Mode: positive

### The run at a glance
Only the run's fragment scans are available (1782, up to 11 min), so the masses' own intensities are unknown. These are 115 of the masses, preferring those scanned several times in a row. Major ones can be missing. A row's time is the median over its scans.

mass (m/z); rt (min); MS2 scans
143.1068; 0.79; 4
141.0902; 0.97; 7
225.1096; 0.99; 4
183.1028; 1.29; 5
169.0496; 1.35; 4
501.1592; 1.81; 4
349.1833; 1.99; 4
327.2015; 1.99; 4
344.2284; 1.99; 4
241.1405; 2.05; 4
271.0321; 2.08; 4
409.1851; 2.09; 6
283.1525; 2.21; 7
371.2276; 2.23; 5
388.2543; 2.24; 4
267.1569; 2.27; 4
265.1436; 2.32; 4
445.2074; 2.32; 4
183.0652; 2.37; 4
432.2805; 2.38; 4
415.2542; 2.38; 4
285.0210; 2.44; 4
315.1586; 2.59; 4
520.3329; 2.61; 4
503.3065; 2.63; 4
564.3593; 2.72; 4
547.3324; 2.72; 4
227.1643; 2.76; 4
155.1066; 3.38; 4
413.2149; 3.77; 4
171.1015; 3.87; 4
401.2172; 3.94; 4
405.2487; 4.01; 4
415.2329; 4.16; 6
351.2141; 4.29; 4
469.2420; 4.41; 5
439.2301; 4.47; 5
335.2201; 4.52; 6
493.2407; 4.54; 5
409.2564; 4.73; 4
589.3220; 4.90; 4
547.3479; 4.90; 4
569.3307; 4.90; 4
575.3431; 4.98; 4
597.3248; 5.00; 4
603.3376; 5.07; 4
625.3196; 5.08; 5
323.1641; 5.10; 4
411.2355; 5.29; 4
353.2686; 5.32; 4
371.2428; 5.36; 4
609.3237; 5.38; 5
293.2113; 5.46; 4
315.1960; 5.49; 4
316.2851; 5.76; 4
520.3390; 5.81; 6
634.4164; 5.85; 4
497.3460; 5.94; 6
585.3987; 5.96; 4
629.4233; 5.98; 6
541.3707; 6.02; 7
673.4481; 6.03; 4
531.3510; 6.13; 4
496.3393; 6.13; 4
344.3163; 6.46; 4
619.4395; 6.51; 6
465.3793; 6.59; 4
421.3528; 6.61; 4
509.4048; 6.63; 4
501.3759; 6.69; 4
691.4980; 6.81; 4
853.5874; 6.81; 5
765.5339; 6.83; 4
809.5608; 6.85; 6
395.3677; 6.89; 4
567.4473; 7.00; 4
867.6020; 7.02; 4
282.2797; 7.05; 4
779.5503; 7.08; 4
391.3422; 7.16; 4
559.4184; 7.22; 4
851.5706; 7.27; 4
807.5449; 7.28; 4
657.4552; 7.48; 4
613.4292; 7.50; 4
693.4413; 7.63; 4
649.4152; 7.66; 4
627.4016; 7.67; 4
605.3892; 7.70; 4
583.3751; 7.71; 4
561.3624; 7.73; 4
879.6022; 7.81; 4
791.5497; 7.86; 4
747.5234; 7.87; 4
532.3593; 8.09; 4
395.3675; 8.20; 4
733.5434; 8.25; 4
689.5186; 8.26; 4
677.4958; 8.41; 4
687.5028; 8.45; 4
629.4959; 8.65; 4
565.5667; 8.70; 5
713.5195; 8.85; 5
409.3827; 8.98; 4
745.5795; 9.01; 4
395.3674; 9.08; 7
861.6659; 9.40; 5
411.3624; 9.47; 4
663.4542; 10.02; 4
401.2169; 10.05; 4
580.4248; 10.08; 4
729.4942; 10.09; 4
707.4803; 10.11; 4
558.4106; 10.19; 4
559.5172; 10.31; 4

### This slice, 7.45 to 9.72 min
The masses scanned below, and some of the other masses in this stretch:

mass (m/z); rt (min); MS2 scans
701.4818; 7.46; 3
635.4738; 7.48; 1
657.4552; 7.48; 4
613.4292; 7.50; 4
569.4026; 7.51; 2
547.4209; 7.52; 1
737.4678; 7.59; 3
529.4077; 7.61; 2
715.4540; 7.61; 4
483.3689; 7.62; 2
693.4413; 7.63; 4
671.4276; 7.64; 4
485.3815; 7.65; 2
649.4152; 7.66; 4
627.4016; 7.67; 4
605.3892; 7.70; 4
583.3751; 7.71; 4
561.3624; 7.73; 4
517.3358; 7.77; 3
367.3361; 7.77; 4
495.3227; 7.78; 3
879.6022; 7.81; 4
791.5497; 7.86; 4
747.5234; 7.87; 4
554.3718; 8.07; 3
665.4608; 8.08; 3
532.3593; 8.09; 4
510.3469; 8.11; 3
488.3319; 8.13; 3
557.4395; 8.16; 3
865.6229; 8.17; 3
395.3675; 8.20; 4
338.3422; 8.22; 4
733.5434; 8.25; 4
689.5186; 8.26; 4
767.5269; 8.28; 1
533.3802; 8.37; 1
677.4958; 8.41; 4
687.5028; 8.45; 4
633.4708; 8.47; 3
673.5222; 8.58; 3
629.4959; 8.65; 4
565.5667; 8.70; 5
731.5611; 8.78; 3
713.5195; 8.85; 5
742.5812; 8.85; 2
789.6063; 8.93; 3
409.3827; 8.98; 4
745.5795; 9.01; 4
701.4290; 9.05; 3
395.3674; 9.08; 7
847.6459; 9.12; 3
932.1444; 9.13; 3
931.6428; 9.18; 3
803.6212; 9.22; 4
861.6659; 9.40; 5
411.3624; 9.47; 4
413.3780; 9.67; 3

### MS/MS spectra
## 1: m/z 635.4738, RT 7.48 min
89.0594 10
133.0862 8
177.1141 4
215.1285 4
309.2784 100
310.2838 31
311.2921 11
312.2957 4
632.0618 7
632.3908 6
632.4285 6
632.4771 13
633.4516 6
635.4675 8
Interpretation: Tentatively CCCCCCCCC=CCCCCCCCC(=O)OCCOCCOCCOCCOCCOCCOCCOCCO or a related isomer (C34H66O10, [M+H]+). Class: Fatty Acyls. A better scan would help confirm this.
Peak formulas, by exact mass: 635.4675 = precursor; 309.2784 = C20H37O2+

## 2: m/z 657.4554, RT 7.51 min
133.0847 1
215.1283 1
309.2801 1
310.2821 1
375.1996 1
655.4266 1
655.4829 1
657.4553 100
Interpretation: Comes out with scan 1, and together they fit one molecule, C34H66O10, as [M+H]+ there and [M+Na]+ here. So this ion is probably C34H66NaO10+.

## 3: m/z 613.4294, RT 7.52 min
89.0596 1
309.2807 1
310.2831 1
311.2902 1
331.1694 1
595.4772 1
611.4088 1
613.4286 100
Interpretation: Ion formula C32H62NaO9+; adduct and structure open. A better scan would help confirm this.

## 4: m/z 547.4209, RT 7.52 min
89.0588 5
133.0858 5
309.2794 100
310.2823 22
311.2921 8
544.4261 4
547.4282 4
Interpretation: Tentatively CCCCCCCCC=CCCCCCCCC(=O)OCCOCCOCCOCCOCCOCCO or a related isomer (C30H58O8, [M+H]+). Class: Fatty Acyls.
Peak formulas, by exact mass: 309.2794 = C20H37O2+

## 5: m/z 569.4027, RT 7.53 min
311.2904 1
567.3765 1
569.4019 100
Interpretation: Comes out with scan 4, and the two masses fit one molecule, C30H58O8, as [M+H]+ there and [M+Na]+ here. That would make the ion C30H58NaO8+.

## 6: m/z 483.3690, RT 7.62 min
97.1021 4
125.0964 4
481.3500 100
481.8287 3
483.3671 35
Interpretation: Ion formula probably C28H51O6+. A better scan would help confirm this.

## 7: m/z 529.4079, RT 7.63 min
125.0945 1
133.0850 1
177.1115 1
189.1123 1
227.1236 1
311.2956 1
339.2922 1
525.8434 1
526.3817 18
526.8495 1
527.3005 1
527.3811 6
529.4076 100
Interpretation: Ion formula probably C28H58NaO7+. This ion alone may not settle the call.

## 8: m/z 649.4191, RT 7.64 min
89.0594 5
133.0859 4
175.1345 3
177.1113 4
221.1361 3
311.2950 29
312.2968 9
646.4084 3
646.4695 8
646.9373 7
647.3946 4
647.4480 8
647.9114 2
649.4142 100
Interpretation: Small ions: 133.0859 C6H13O3+, 89.0594 C4H9O2+. Possible markers: 89.0594 (polyethylene glycol unit). No confident formula. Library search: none.

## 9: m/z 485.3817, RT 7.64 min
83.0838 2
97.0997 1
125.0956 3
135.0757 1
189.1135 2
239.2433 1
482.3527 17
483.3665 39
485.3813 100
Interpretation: Ion formula probably C26H54NaO6+. A better scan would help confirm this.

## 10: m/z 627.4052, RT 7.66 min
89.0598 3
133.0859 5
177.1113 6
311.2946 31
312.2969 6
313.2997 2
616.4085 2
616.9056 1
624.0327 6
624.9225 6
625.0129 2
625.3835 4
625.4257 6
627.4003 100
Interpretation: Small ions: 133.0859 C6H13O3+, 89.0598 C4H9O2+. Possible markers: 133.0859 (polyethylene glycol unit). No confident formula. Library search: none.

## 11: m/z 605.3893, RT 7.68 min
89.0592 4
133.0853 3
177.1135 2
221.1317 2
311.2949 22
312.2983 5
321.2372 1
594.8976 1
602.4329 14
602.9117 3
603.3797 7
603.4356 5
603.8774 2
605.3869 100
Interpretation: Small ions: 133.0853 C6H13O3+, 89.0592 C4H9O2+. Possible markers: 89.0592 (polyethylene glycol unit). No confident formula. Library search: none.

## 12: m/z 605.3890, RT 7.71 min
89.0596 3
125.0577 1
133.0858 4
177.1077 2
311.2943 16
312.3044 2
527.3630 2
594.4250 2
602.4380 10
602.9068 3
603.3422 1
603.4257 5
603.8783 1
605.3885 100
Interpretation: Small ions: 133.0858 C6H13O3+, 89.0596 C4H9O2+. Possible markers: 133.0858 (polyethylene glycol unit), 89.0596 (polyethylene glycol unit). No confident formula. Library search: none.

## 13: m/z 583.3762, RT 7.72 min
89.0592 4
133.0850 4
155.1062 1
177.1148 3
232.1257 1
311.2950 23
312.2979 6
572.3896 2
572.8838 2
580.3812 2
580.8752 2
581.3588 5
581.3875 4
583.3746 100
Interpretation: Small ions: 155.1062 C9H15O2+, 89.0592 C4H9O2+. Possible markers: 89.0592 (polyethylene glycol unit). No confident formula. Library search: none.

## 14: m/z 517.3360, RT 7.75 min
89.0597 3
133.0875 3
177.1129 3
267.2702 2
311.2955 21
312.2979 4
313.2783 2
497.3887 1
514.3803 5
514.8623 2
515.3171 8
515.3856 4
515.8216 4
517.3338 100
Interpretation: Ion formula probably C27H49O9+. A better scan would help confirm this.

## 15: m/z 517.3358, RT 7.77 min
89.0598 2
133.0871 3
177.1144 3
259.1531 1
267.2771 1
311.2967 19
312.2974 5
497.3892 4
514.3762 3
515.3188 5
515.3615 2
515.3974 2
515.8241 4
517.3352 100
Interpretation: Ion formula probably C27H49O9+. A better scan would help confirm this.

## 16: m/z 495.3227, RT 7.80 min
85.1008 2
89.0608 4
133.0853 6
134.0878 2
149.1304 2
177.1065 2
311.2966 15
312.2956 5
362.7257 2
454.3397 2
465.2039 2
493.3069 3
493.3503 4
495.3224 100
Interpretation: Small ions: 85.1008 C6H13+. No confident formula. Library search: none.

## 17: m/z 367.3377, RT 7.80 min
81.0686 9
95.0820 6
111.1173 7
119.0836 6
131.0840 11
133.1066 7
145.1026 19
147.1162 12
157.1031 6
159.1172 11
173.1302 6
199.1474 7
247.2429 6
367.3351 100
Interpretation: Small ions: 147.1162 C11H15+. No confident formula. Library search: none.

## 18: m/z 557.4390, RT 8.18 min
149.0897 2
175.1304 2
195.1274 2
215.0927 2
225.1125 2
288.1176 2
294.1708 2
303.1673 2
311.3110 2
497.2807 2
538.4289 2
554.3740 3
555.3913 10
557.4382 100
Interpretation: Ion formula probably C30H62NaO7+. This ion alone may not settle the call.

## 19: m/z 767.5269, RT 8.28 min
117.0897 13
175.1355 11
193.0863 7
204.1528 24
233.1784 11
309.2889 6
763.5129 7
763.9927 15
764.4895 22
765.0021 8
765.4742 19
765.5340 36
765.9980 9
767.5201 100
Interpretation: No confident formula. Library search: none.

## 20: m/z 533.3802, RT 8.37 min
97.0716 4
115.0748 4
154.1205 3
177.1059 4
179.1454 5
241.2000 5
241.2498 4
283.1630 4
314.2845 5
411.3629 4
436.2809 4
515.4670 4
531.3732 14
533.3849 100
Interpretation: Small ions: 115.0748 C6H11O2+. No confident formula. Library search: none.

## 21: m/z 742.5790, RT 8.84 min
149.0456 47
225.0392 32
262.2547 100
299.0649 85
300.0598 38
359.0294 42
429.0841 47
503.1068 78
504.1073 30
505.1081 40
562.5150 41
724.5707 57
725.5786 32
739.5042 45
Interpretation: Losses from the precursor: C6H12O6 to 562.5150. Small ions: 149.0456 C6H5N4O+. No confident formula. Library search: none.

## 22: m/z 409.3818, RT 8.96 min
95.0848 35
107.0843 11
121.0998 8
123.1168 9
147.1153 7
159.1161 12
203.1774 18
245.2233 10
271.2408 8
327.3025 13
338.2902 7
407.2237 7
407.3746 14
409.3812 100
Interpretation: Ion formula C30H49+; adduct and structure open. A better scan would help confirm this.

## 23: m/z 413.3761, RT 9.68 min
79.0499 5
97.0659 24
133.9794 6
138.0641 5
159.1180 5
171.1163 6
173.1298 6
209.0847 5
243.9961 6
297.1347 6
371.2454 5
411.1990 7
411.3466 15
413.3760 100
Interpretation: Small ions: 171.1163 C13H15+. No confident formula. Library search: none.

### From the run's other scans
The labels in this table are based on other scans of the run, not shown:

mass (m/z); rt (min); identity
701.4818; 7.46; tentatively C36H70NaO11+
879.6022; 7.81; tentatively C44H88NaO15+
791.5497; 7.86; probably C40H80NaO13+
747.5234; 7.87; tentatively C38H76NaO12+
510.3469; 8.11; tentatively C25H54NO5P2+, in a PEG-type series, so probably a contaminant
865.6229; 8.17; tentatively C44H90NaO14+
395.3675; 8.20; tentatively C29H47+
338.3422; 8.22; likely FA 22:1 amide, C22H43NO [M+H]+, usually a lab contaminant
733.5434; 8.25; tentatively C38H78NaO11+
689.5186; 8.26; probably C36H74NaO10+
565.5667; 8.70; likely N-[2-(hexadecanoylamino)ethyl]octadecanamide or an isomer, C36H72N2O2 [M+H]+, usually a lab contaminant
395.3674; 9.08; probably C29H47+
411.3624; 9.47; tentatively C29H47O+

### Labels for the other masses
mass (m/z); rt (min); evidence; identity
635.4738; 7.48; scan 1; tentatively CCCCCCCCC=CCCCCCCCC(=O)OCCOCCOCCOCCOCCOCCOCCOCCO or an isomer, C34H66O10 [M+H]+, usually a lab contaminant
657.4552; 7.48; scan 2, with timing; probably [M+Na]+ of the molecule that gives 635.4738 (C34H66O10), usually a lab contaminant
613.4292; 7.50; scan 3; probably C32H62NaO9+
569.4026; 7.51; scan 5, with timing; probably [M+Na]+ of the molecule that gives 547.4209 (tentatively CCCCCCCCC=CCCCCCCCC(=O)OCCOCCOCCOCCOCCOCCO or an isomer), usually a lab contaminant
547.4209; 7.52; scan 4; tentatively CCCCCCCCC=CCCCCCCCC(=O)OCCOCCOCCOCCOCCOCCO or an isomer, C30H58O8 [M+H]+, usually a lab contaminant
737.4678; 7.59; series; probably an ethoxylated polymer, one of a series with steps of C2H4O
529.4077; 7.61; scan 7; tentatively C28H58NaO7+
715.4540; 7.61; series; probably an ethoxylated polymer, one of a series with steps of C2H4O
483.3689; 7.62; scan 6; tentatively C28H51O6+
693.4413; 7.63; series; probably an ethoxylated polymer, one of a series with steps of C2H4O
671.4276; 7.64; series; probably an ethoxylated polymer, one of a series with steps of C2H4O
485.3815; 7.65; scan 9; tentatively C26H54NaO6+
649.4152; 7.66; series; probably an ethoxylated polymer, one of a series with steps of C2H4O
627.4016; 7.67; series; probably an ethoxylated polymer, one of a series with steps of C2H4O
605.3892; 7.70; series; probably an ethoxylated polymer, one of a series with steps of C2H4O
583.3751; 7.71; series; probably an ethoxylated polymer, one of a series with steps of C2H4O
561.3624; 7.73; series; probably an ethoxylated polymer, one of a series with steps of C2H4O
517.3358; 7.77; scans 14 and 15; tentatively C27H49O9+, in a PEG-type series, so probably a contaminant
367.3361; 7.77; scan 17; not assigned
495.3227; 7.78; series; probably an ethoxylated polymer, one of a series with steps of C2H4O
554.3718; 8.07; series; probably an ethoxylated polymer, one of a series with steps of C2H4O
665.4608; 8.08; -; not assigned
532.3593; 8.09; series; probably an ethoxylated polymer, one of a series with steps of C2H4O
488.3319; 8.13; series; probably an ethoxylated polymer, one of a series with steps of C2H4O
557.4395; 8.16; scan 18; tentatively C30H62NaO7+
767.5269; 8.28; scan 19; not assigned
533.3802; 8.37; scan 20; not assigned
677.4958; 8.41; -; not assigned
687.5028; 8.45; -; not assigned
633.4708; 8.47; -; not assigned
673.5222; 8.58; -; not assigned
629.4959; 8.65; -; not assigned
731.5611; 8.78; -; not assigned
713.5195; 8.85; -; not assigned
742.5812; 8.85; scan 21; not assigned
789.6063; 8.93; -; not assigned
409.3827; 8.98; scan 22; probably C30H49+
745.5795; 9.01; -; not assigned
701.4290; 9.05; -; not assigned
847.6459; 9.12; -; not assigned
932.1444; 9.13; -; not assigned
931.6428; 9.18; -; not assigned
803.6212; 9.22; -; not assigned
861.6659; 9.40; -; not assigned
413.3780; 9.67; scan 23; not assigned

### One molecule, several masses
- At 7.48 min, 2 masses probably come from one molecule, tentatively CCCCCCCCC=CCCCCCCCC(=O)OCCOCCOCCOCCOCCOCCOCCOCCO or an isomer (C34H66O10), usually a lab contaminant: 635.4738 [M+H]+ and 657.4552 [M+Na]+.
- At 7.52 min, 2 masses probably come from one molecule, tentatively CCCCCCCCC=CCCCCCCCC(=O)OCCOCCOCCOCCOCCOCCO or an isomer (C30H58O8), usually a lab contaminant: 547.4209 [M+H]+ and 569.4026 [M+Na]+.